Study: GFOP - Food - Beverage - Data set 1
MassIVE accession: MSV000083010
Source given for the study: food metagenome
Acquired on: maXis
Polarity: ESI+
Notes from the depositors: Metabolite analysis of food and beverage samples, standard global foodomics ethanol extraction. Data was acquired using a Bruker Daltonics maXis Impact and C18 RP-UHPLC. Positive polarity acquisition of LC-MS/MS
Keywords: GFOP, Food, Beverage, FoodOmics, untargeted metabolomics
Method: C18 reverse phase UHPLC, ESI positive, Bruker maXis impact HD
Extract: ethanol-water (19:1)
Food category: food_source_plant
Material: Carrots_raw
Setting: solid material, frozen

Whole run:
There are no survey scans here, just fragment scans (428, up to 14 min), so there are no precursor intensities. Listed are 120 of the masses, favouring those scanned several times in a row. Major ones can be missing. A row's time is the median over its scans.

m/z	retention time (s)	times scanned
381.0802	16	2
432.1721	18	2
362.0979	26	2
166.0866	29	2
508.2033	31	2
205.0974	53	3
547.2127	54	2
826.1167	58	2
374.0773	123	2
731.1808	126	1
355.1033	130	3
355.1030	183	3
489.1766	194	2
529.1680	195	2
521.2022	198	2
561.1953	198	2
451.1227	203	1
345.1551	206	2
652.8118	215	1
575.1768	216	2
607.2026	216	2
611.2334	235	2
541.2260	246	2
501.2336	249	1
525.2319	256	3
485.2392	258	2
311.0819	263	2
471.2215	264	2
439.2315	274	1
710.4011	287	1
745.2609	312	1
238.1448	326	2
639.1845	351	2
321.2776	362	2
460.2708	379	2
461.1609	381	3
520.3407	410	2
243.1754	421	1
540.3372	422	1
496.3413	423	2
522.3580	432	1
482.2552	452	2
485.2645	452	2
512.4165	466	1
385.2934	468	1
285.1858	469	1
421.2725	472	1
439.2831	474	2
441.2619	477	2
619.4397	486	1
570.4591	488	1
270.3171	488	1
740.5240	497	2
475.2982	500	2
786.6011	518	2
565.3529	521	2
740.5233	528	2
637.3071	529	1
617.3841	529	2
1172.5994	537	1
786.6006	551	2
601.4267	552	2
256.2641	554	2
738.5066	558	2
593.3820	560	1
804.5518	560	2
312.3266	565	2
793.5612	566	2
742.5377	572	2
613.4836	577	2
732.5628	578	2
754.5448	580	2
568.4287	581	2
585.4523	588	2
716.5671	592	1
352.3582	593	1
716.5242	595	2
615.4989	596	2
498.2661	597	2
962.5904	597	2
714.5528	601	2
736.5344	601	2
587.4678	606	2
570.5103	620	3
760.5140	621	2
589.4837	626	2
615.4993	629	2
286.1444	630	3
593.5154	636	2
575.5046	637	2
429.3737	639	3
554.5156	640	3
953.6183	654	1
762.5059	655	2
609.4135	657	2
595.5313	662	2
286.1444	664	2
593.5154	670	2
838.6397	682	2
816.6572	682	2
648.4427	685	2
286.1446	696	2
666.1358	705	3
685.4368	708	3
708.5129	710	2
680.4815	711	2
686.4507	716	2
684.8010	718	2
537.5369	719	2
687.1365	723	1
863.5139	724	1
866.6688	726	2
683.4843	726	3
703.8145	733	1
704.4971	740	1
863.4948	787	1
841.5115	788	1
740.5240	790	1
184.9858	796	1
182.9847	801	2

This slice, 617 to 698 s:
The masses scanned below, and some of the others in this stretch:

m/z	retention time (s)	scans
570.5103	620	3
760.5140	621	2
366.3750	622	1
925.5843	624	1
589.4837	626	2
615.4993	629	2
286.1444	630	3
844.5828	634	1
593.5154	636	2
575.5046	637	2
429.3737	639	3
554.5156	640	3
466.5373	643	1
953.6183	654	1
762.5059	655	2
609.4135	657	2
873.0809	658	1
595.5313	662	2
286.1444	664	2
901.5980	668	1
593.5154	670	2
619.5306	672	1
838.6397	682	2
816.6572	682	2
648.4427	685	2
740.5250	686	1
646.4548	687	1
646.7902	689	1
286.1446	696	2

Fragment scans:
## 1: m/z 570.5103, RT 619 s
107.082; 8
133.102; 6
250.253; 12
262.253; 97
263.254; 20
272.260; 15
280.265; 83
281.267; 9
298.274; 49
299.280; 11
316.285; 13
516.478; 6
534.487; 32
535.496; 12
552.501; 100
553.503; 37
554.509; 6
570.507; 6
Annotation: Ion C34H68NO5+, likely [M+H]+ of C34H67NO5; structure open. (p = 0.99).
Peak assignments:
- 133.102 C10H13+
- 250.253 C17H32N+
- 262.253 C18H32N+
- 298.274 C18H36NO2+
- 316.285 C18H38NO3+
- 516.478 C34H62NO2+ loss of 3 H2O
- 534.487 C34H64NO3+ loss of 2 H2O
- 552.501 C34H66NO4+ loss of H2O
- 570.507 C34H68NO5+ precursor

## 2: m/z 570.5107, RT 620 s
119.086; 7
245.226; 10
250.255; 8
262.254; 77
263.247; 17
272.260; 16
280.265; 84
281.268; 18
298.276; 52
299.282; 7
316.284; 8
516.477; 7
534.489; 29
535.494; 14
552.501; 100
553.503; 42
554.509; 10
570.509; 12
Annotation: Ion C34H68NO5+, likely [M+H]+ of C34H67NO5; structure open. (p = 0.99).
Peak assignments:
- 119.086 C9H11+
- 245.226 C18H29+
- 262.254 C18H32N+
- 280.265 C18H34NO+
- 316.284 C18H38NO3+
- 516.477 C34H62NO2+ loss of 3 H2O
- 534.489 C34H64NO3+ loss of 2 H2O
- 552.501 C34H66NO4+ loss of H2O
- 570.509 C34H68NO5+ precursor

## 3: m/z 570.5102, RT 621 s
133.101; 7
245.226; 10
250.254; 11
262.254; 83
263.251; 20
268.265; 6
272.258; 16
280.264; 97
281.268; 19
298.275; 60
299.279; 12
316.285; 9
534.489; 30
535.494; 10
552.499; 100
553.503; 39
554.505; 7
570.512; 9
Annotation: Ion C34H68NO5+, likely [M+H]+ of C34H67NO5; structure open. (p = 0.99).
Peak assignments:
- 133.101 C10H13+
- 245.226 C18H29+
- 250.254 C17H32N+
- 262.254 C18H32N+
- 272.258 C16H34NO2+
- 280.264 C18H34NO+
- 298.275 C18H36NO2+
- 316.285 C18H38NO3+
- 534.489 C34H64NO3+ loss of 2 H2O
- 552.499 C34H66NO4+ loss of H2O
- 570.512 C34H68NO5+ precursor

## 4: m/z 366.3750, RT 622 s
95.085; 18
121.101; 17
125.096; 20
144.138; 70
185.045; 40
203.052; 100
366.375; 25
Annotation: Ion formula C24H48NO+; adduct and structure open. This scan alone may not settle the call.

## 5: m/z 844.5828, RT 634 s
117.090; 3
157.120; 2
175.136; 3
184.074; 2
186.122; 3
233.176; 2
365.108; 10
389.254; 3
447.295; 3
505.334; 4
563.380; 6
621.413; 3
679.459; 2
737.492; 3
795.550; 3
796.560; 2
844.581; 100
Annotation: Best ion formula, uncertain: C49H83NO8P+. This scan alone may not settle the call.

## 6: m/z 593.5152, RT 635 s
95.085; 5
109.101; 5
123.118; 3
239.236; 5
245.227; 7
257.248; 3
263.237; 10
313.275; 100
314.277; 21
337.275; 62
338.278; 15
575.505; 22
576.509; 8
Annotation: Best ion formula, uncertain: C37H69O5+.
Peak assignments:
- 95.085 C7H11+
- 109.101 C8H13+
- 239.236 C16H31O+
- 245.227 C18H29+
- 263.237 C18H31O+
- 313.275 C19H37O3+
- 337.275 C21H37O3+
- 575.505 C37H67O4+ loss of H2O

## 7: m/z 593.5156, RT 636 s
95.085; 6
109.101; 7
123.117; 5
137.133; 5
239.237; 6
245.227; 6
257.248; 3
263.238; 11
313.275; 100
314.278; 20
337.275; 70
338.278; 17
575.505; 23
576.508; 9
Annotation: Best ion formula, uncertain: C37H69O5+.
Peak assignments:
- 95.085 C7H11+
- 109.101 C8H13+
- 123.117 C9H15+
- 137.133 C10H17+
- 239.237 C16H31O+
- 245.227 C18H29+
- 263.238 C18H31O+
- 313.275 C19H37O3+
- 337.275 C21H37O3+
- 575.505 C37H67O4+ loss of H2O

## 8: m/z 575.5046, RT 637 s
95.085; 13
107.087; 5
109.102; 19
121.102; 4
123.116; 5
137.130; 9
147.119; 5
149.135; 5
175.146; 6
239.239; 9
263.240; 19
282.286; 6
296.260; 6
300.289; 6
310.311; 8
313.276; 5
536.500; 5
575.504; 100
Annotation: Best ion formula, uncertain: C37H67O4+. This scan alone may not settle the call.

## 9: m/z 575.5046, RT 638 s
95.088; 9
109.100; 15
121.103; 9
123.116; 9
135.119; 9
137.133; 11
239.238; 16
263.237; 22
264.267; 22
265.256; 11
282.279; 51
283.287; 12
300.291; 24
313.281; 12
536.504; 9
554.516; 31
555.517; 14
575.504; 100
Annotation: Ion formula C37H67O4+; adduct and structure open. This scan alone may not settle the call. Some main peaks are unassigned, so the spectrum may be mixed.

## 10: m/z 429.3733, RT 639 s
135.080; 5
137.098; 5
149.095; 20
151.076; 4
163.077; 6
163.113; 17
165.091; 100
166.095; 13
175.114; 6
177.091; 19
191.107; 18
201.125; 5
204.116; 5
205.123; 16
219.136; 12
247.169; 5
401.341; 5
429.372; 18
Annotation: Ion formula C29H49O2+; adduct and structure open. (p = 0.94). Class: Prenol lipids. This scan alone may not settle the call.
Peak assignments:
- 135.080 C9H11O+
- 149.095 C10H13O+
- 165.091 C10H13O2+
- 177.091 C11H13O2+
- 191.107 C12H15O2+
- 247.169 C16H23O2+
- 401.341 C27H45O2+ loss of C2H4
- 429.372 C29H49O2+ precursor

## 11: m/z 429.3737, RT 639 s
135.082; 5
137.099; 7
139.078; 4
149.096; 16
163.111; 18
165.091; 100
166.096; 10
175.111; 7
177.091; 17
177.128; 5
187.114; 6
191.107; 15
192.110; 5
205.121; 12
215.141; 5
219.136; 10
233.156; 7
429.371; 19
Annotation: Ion C29H49O2+, likely [M+H]+ of C29H48O2; structure open. (p = 0.73). Class: Prenol lipids.
Peak assignments:
- 149.096 C10H13O+
- 163.111 C11H15O+
- 165.091 C10H13O2+
- 175.111 C12H15O+
- 177.091 C11H13O2+
- 177.128 C12H17O+
- 191.107 C12H15O2+
- 429.371 C29H49O2+ precursor

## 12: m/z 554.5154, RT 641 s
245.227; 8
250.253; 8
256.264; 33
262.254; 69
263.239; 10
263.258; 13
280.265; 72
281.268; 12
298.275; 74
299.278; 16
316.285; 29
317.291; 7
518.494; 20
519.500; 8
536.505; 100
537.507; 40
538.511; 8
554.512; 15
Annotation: A weak lead: Cer 34:1;O3, C34H67NO4, [M+H]+. (p = 0.62).
Peak assignments:
- 245.227 C18H29+
- 250.253 C17H32N+
- 256.264 C16H34NO+
- 298.275 C18H36NO2+
- 316.285 C18H38NO3+
- 518.494 C34H64NO2+ loss of 2 H2O
- 536.505 C34H66NO3+ loss of H2O
- 554.512 C34H68NO4+ precursor

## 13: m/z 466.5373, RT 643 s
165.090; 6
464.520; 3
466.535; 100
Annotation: Best ion formula, uncertain: C32H68N+. This scan alone may not settle the call.

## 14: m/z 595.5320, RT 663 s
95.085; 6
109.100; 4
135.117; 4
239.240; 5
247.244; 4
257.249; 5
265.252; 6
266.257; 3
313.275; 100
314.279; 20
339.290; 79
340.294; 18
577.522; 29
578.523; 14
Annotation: Ion formula C37H71O5+; adduct and structure open. This scan alone may not settle the call.

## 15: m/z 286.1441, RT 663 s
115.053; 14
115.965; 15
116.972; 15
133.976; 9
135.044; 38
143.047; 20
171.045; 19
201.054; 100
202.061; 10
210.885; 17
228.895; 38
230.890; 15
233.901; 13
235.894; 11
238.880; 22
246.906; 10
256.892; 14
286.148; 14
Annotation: Ion formula C17H20NO3+; adduct and structure open. This scan alone may not settle the call. Some main peaks are unassigned, so the spectrum may be mixed.

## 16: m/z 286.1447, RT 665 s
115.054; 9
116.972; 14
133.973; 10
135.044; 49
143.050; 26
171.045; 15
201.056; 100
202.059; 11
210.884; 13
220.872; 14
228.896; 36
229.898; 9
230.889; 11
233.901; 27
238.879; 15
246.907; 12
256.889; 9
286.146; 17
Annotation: Ion formula C17H20NO3+; adduct and structure open. This scan alone may not settle the call.

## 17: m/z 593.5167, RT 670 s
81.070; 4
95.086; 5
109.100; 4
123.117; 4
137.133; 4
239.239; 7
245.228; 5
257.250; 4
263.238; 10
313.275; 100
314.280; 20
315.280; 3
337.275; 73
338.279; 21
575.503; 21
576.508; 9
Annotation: Best ion formula, uncertain: C37H69O5+.
Peak assignments:
- 95.086 C7H11+
- 123.117 C9H15+
- 313.275 C19H37O3+
- 337.275 C21H37O3+
- 575.503 C37H67O4+ loss of H2O

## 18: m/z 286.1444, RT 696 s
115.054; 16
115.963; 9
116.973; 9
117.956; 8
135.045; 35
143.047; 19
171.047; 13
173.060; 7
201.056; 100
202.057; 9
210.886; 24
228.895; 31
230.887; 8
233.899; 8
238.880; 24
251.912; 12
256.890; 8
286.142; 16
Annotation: Ion formula C17H20NO3+; adduct and structure open. This scan alone may not settle the call.

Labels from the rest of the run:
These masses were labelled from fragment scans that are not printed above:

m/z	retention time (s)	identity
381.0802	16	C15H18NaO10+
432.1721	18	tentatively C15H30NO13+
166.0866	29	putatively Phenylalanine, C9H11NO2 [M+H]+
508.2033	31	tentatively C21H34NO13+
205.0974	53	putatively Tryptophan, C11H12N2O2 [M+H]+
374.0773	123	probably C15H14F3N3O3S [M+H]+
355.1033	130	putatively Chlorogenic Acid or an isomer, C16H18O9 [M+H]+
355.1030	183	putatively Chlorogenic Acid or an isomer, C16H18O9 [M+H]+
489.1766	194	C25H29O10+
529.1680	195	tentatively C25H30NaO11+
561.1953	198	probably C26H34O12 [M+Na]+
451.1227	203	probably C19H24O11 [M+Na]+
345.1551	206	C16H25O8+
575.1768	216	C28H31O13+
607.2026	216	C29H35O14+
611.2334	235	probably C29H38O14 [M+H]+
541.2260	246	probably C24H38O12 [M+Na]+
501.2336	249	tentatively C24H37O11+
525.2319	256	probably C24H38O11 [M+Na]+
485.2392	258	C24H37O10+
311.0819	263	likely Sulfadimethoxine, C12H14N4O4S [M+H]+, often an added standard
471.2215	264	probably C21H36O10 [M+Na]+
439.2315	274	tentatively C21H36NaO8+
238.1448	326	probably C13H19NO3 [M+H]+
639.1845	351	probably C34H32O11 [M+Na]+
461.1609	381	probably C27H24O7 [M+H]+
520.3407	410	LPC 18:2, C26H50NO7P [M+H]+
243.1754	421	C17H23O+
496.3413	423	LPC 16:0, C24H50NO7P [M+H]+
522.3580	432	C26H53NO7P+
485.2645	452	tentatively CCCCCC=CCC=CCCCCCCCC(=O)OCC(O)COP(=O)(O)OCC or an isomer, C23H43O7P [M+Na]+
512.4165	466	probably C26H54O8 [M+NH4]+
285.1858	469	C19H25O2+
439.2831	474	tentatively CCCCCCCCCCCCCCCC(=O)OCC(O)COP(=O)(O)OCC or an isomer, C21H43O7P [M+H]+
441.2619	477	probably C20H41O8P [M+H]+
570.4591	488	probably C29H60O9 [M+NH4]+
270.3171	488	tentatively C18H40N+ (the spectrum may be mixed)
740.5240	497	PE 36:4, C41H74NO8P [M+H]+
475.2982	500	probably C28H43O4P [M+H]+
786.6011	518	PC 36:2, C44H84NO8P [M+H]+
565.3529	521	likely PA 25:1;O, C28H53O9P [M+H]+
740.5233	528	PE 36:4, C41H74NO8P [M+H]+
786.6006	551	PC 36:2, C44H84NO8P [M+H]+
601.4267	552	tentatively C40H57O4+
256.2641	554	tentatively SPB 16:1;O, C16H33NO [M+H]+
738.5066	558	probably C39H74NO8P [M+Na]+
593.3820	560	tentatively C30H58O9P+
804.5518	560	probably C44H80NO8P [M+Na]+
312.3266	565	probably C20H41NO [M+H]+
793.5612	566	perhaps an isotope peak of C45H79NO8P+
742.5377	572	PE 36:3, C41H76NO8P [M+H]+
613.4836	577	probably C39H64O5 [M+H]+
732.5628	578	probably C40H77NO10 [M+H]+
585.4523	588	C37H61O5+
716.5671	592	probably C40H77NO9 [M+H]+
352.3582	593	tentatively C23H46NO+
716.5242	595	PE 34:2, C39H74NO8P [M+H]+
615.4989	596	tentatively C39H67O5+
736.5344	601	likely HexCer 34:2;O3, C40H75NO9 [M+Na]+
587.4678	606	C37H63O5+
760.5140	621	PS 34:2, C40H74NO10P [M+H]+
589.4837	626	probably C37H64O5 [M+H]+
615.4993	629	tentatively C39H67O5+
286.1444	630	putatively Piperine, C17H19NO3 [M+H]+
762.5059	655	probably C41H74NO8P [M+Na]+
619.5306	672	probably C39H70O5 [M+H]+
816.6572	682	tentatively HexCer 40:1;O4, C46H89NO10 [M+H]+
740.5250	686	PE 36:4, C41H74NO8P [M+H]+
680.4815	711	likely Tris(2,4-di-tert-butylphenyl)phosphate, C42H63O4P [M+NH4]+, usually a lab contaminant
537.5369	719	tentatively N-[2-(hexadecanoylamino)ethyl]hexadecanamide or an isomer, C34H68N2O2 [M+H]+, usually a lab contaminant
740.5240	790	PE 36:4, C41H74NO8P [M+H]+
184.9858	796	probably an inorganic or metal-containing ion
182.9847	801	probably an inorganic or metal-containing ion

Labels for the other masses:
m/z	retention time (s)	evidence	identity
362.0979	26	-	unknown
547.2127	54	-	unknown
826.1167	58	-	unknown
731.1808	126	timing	probably [2M+Na]+ of the molecule that gives 355.1033 (putatively Chlorogenic Acid or an isomer)
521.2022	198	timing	probably [M+H-H2O]+ of the molecule that gives 561.1953 (C26H34O12)
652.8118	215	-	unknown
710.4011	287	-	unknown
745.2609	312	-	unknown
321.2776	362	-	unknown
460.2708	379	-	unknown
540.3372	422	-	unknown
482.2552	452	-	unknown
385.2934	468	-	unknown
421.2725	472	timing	probably [M+H-H2O]+ of the molecule that gives 439.2831 (tentatively CCCCCCCCCCCCCCCC(=O)OCC(O)COP(=O)(O)OCC or an isomer)
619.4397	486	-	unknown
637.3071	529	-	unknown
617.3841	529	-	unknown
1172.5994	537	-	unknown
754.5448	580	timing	probably [M+Na]+ of the molecule that gives 732.5628 (C40H77NO10)
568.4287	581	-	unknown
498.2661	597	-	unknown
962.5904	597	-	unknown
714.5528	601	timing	probably [M+H]+ of the molecule that gives 736.5344 (likely HexCer 34:2;O3)
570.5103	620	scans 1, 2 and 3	probably C34H67NO5 [M+H]+
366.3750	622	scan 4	probably C24H48NO+
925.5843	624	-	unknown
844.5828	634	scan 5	tentatively C49H83NO8P+
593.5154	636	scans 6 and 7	tentatively C37H69O5+
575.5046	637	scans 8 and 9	tentatively C37H67O4+
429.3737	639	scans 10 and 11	probably C29H48O2 [M+H]+
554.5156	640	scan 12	tentatively Cer 34:1;O3, C34H67NO4 [M+H]+
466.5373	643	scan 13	tentatively C32H68N+
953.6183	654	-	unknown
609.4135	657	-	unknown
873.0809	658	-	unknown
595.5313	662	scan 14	probably C37H71O5+
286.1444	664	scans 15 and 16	probably C17H20NO3+ (the spectrum may be mixed)
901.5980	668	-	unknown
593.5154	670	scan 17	tentatively C37H69O5+
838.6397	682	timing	probably [M+Na]+ of the molecule that gives 816.6572 (tentatively HexCer 40:1;O4)
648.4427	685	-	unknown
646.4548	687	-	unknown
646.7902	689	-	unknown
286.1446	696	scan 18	probably C17H20NO3+
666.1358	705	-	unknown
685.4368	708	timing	probably [M+Na]+ of the molecule that gives 680.4815 (likely Tris(2,4-di-tert-butylphenyl)phosphate), usually a lab contaminant
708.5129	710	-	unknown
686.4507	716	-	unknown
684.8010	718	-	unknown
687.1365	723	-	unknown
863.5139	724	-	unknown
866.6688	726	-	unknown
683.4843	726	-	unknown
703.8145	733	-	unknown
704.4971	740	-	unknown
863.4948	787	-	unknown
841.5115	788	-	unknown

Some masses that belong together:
- At 130 s, 2 masses probably come from one molecule, putatively Chlorogenic Acid or an isomer (C16H18O9): 355.1033 [M+H]+ and 731.1808 [2M+Na]+.
- At 198 s, 2 masses probably come from one molecule, C26H34O12: 561.1953 [M+Na]+ and 521.2022 [M+H-H2O]+.
- At 474 s, 2 masses probably come from one molecule, tentatively CCCCCCCCCCCCCCCC(=O)OCC(O)COP(=O)(O)OCC or an isomer (C21H43O7P): 439.2831 [M+H]+ and 421.2725 [M+H-H2O]+.
- At 578 s, 2 masses probably come from one molecule, C40H77NO10: 732.5628 [M+H]+ and 754.5448 [M+Na]+.
- At 601 s, 2 masses probably come from one molecule, likely HexCer 34:2;O3 (C40H75NO9): 736.5344 [M+Na]+ and 714.5528 [M+H]+.
- At 682 s, 2 masses probably come from one molecule, tentatively HexCer 40:1;O4 (C46H89NO10): 816.6572 [M+H]+ and 838.6397 [M+Na]+.
- At 711 s, 2 masses probably come from one molecule, likely Tris(2,4-di-tert-butylphenyl)phosphate (C42H63O4P), usually a lab contaminant: 680.4815 [M+NH4]+ and 685.4368 [M+Na]+.